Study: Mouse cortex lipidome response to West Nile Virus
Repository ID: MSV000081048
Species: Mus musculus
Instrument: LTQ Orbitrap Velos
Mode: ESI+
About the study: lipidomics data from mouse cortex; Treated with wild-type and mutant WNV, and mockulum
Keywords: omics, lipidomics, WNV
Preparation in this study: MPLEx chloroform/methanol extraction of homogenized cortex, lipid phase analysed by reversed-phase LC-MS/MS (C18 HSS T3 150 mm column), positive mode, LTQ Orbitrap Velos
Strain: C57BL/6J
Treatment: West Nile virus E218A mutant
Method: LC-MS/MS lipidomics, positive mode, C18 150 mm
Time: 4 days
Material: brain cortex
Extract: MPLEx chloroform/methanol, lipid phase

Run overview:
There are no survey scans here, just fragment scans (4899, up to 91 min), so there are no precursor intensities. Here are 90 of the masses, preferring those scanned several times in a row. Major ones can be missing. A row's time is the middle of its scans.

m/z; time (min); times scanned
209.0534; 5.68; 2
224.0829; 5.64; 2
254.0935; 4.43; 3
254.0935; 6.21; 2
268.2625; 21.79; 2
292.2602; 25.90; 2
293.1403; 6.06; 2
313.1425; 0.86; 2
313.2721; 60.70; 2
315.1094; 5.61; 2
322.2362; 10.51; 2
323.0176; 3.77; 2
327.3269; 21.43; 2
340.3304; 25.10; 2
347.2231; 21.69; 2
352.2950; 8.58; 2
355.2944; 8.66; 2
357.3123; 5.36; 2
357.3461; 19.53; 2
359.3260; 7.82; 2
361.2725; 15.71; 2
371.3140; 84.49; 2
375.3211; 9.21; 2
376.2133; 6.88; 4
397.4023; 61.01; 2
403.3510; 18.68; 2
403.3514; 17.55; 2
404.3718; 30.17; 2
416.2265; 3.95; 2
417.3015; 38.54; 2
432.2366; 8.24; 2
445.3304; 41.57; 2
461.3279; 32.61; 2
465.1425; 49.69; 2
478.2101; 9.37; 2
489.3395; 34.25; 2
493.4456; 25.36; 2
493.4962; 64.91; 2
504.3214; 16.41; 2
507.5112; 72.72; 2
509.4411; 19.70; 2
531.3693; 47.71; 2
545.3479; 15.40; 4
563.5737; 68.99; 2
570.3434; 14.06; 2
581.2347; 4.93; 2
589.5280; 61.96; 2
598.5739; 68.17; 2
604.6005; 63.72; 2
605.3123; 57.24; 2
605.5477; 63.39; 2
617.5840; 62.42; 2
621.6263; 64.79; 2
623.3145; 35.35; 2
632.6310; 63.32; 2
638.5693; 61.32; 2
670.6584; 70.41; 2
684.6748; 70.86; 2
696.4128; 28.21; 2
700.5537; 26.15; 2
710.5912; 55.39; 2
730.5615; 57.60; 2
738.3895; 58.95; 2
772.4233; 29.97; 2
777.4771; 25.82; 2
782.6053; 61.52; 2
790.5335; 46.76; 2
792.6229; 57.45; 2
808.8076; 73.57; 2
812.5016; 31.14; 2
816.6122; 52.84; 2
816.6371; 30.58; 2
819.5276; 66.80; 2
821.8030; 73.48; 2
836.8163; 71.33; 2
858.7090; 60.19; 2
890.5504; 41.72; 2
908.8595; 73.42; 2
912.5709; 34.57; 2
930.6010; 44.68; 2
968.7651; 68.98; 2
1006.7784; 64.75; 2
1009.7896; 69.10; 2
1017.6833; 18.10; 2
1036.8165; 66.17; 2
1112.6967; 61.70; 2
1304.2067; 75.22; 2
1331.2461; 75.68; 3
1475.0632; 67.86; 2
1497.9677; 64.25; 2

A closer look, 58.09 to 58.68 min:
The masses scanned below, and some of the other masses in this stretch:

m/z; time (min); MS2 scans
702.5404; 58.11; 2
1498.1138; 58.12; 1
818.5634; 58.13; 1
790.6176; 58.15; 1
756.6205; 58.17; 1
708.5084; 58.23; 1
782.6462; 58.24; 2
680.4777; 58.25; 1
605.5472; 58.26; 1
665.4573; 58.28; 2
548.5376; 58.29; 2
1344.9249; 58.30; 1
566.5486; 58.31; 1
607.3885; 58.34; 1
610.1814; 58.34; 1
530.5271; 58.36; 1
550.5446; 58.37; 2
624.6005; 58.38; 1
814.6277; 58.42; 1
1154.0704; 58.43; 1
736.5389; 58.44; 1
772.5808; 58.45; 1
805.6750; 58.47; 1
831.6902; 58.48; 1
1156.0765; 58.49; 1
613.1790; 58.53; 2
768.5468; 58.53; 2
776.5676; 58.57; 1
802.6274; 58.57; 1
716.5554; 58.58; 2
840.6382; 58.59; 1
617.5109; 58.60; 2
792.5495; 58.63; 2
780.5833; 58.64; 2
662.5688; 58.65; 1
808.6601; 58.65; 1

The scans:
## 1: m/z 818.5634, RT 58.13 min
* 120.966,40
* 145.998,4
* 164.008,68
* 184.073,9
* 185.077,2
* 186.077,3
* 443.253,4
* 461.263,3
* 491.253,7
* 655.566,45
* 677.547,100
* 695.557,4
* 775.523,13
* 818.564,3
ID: Ion formula C45H82NNaO8P+; adduct and structure open. Likely class: Glycerophospholipids.
Fragment ions:
- 818.564 = precursor
- 775.523 = C43H77NaO8P+ loss of C2H5N
- 655.566 = C43H75O4+
- 491.253 = C25H41NaO6P+
- 443.253 = C21H41NaO6P+
- 164.008 = C2H8NNaO4P+
- 145.998 = C2H6NNaO3P+

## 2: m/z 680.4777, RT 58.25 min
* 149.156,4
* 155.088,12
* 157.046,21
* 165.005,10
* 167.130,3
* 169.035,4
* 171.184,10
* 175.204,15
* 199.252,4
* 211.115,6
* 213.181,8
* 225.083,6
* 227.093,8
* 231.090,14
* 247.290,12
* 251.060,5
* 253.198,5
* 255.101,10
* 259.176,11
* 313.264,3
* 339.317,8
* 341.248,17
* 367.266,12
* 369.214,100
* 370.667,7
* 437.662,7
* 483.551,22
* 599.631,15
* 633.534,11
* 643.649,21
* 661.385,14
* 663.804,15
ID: Tentative composition C42H67NO4P+. This ion alone may not settle the call.

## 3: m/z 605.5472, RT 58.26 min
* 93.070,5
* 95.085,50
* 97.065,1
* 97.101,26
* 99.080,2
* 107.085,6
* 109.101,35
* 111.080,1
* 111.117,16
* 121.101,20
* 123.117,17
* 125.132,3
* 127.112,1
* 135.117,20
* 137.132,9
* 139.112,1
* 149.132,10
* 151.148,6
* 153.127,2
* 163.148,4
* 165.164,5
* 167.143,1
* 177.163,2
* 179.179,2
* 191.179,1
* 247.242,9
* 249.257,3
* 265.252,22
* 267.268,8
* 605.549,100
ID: Ion formula C39H73O4+; adduct and structure open. Likely class: Glycerolipids.
Fragment ions:
- 605.549 = precursor
- 267.268 = C18H35O+
- 265.252 = C18H33O+
- 249.257 = C18H33+
- 247.242 = C18H31+
- 165.164 = C12H21+
- 163.148 = C12H19+
- 153.127 = C10H17O+
- 151.148 = C11H19+
- 149.132 = C11H17+
- 137.132 = C10H17+
- 135.117 = C10H15+
- 125.132 = C9H17+
- 123.117 = C9H15+
- 121.101 = C9H13+
- 111.117 = C8H15+
- 109.101 = C8H13+
- 107.085 = C8H11+
- 97.101 = C7H13+
- 95.085 = C7H11+
- 93.070 = C7H9+

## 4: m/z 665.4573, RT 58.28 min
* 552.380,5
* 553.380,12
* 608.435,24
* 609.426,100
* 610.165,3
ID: Tentative composition C42H64O4P+. The selected precursor is its M+2 isotope peak.

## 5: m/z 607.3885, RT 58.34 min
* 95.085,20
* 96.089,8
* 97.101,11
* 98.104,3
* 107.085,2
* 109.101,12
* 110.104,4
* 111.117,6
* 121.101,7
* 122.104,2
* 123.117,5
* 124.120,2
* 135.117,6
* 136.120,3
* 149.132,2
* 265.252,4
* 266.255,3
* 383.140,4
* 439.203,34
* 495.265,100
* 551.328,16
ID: C38H56O4P+; most likely C38H55O4P as [M+H]+. No structure assigned.
Ranked candidates for C38H55O4P [M+H]+:
- CC(C)(C)c1ccc(OP(=O)(Oc2ccc(C(C)(C)C)cc2C(C)(C)C)Oc2ccc(C(C)(C)C)cc2C(C)(C)C)cc1 (in silico), p=15%
- (2-tert-butylphenyl) bis(2,4-ditert-butylphenyl) phosphate, CC(C)(C)c1ccc(OP(=O)(Oc2ccccc2C(C)(C)C)Oc2ccc(C(C)(C)C)cc2C(C)(C)C)c(C(C)(C)C)c1, p=6%
- not listed, p=79%
Fragment ions:
- 551.328 = C34H48O4P+ loss of C4H8
- 495.265 = C30H40O4P+
- 439.203 = C26H32O4P+
- 135.117 = C10H15+
- 123.117 = C9H15+
- 121.101 = C9H13+
- 111.117 = C8H15+
- 109.101 = C8H13+
- 97.101 = C7H13+
- 95.085 = C7H11+

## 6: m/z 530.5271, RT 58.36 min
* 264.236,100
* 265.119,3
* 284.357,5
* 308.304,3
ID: Tentative composition C36H68NO+. This ion alone may not settle the call. Much of the strong signal is not assigned to this ion.

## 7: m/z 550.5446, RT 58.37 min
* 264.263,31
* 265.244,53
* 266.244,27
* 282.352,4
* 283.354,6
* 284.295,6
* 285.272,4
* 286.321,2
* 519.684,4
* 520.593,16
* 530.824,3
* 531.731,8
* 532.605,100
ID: Ion formula C36H70NO2+; adduct and structure open. The selected precursor is its M+2 isotope peak.

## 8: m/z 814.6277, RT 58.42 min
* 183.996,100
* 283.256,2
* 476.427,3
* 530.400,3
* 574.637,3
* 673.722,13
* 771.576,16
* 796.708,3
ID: Ion formula C46H89NO8P+; adduct and structure open. This scan alone may not settle the call.

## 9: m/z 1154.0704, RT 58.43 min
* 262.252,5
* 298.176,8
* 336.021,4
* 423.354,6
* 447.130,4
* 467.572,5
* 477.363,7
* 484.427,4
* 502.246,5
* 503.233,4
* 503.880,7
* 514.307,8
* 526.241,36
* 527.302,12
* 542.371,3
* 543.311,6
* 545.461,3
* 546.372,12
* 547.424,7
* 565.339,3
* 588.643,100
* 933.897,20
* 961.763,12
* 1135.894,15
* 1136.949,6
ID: Tentative composition C72H142N2NaO6+. This ion alone may not settle the call. Much of the strong signal is not assigned to this ion.

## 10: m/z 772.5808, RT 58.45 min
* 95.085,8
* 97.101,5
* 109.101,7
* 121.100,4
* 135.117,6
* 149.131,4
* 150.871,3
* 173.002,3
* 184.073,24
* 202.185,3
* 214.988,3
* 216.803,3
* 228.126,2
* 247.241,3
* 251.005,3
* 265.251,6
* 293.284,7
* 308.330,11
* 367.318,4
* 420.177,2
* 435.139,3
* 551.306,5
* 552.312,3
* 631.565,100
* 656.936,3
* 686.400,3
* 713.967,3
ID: Ion formula C43H83NO8P+; adduct and structure open. Likely class: Glycerophospholipids.
Fragment ions:
- 631.565 = C41H75O4+
- 308.330 = C21H42N+
- 293.284 = C20H37O+
- 184.073 = C5H15NO4P+
- 135.117 = C10H15+
- 121.100 = C9H13+
- 109.101 = C8H13+
- 97.101 = C7H13+
- 95.085 = C7H11+

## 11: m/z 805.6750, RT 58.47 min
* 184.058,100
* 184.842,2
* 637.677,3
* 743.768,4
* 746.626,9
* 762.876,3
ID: Tentative composition C45H94N2O7P+. This scan alone may not settle the call.

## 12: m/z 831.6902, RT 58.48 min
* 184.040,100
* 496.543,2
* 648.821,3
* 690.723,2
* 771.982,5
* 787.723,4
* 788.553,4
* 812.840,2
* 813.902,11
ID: A weak lead: SM 42:1;O3, C47H95N2O7P, [M+H]+. This scan alone may not settle the call.
Fragment ions:
- 184.040 = C11H6NO2+

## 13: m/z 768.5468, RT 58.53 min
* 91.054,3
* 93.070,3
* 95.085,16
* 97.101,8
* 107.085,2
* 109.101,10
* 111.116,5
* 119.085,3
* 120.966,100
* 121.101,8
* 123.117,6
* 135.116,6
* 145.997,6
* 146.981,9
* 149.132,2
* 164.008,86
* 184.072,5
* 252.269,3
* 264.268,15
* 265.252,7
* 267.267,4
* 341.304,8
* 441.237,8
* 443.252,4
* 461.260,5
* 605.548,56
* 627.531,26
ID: Ion formula C41H80NNaO8P+; adduct and structure open. Likely class: Glycerophospholipids.
Fragment ions:
- 627.531 = C39H72NaO4+
- 443.252 = C21H41NaO6P+
- 441.237 = C21H39NaO6P+
- 341.304 = C21H41O3+
- 265.252 = C18H33O+
- 264.268 = C18H34N+
- 164.008 = C2H8NNaO4P+
- 146.981 = C2H5NaO4P+
- 145.997 = C2H6NNaO3P+
- 135.116 = C10H15+
- 123.117 = C9H15+
- 121.101 = C9H13+
- 111.116 = C8H15+
- 109.101 = C8H13+
- 97.101 = C7H13+
- 95.085 = C7H11+

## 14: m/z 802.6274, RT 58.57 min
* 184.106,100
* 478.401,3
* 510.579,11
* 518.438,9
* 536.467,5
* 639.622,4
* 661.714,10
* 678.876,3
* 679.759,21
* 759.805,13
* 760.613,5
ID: Tentative composition C45H89NO8P+. This scan alone may not settle the call.

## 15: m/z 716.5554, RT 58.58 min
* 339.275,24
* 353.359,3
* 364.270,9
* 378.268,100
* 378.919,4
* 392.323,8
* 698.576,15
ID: Tentative composition C40H79NO7P+.

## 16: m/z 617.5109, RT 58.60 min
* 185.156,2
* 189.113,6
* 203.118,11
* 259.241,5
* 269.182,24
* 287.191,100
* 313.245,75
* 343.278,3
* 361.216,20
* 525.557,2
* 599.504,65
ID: C39H69O5+; most likely C39H68O5 as [M+H]+. No structure assigned. Much of the strong signal is not assigned to this ion.

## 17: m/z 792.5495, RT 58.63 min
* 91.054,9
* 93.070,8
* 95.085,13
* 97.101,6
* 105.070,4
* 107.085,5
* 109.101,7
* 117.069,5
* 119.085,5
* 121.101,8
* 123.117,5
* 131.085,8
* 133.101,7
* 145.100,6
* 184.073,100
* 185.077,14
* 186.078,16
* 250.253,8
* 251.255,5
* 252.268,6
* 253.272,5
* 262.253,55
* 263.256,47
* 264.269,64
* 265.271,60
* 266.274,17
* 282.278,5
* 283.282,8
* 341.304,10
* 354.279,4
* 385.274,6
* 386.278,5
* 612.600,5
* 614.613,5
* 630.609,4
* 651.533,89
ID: Tentative composition C45H79NO8P+.
Fragment ions:
- 651.533 = C43H71O4+
- 385.274 = C25H37O3+
- 354.279 = C24H36NO+
- 341.304 = C21H41O3+
- 282.278 = C18H36NO+
- 264.269 = C18H34N+
- 262.253 = C18H32N+
- 252.268 = C17H34N+
- 250.253 = C17H32N+
- 184.073 = C5H15NO4P+
- 145.100 = C11H13+
- 133.101 = C10H13+
- 131.085 = C10H11+
- 123.117 = C9H15+
- 121.101 = C9H13+
- 119.085 = C9H11+
- 117.069 = C9H9+
- 109.101 = C8H13+
- 107.085 = C8H11+
- 97.101 = C7H13+
- 95.085 = C7H11+
- 93.070 = C7H9+
- 91.054 = C7H7+

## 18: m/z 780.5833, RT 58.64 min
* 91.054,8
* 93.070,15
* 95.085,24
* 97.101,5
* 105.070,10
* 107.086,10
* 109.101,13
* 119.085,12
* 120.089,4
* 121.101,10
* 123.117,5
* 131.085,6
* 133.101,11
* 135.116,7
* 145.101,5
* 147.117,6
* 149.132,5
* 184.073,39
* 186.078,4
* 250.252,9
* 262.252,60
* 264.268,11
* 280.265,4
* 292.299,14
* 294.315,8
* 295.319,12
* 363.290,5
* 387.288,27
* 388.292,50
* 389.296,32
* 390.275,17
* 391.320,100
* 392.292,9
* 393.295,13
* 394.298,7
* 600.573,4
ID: Fragments with one fitting formula: 149.132 C11H17+, 147.117 C11H15+, 135.116 C10H15+, 133.101 C10H13+, 131.085 C10H11+, 121.101 C9H13+, 119.085 C9H11+, 109.101 C8H13+, 107.086 C8H11+, 105.070 C8H9+, 97.101 C7H13+, 95.085 C7H11+, 93.070 C7H9+, 91.054 C7H7+. Formula: undetermined. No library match.

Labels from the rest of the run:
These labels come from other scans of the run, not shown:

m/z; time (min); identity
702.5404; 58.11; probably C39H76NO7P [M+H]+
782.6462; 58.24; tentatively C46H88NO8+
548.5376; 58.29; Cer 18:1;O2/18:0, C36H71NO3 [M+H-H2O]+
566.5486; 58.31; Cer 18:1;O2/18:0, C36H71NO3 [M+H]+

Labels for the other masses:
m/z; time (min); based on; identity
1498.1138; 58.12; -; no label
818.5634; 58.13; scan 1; C45H82NNaO8P+
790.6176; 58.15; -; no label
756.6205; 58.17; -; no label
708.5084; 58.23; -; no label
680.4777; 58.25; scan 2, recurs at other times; tentatively C42H67NO4P+ (perhaps background, or a peak's tail)
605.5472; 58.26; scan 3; C39H73O4+
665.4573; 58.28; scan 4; perhaps an isotope peak of C42H64O4P+
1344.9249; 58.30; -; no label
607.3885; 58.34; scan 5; probably C38H55O4P [M+H]+
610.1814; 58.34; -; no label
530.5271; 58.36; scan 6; tentatively C36H68NO+ (the spectrum may be mixed)
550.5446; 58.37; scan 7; perhaps an isotope peak of C36H70NO2+
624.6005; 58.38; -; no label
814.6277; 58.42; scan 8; probably C46H89NO8P+
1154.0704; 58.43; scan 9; tentatively C72H142N2NaO6+ (the spectrum may be mixed)
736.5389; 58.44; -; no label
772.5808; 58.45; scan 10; C43H83NO8P+
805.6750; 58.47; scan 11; tentatively C45H94N2O7P+
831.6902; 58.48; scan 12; tentatively SM 42:1;O3, C47H95N2O7P [M+H]+
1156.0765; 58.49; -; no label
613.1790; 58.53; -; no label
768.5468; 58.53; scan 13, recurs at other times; C41H80NNaO8P+ (perhaps background, or a peak's tail)
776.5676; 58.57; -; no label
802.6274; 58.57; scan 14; tentatively C45H89NO8P+
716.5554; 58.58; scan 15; tentatively C40H79NO7P+
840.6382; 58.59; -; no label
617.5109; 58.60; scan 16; probably C39H68O5 [M+H]+ (the spectrum may be mixed)
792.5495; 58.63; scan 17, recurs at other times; tentatively C45H79NO8P+ (perhaps background, or a peak's tail)
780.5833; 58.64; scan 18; no label
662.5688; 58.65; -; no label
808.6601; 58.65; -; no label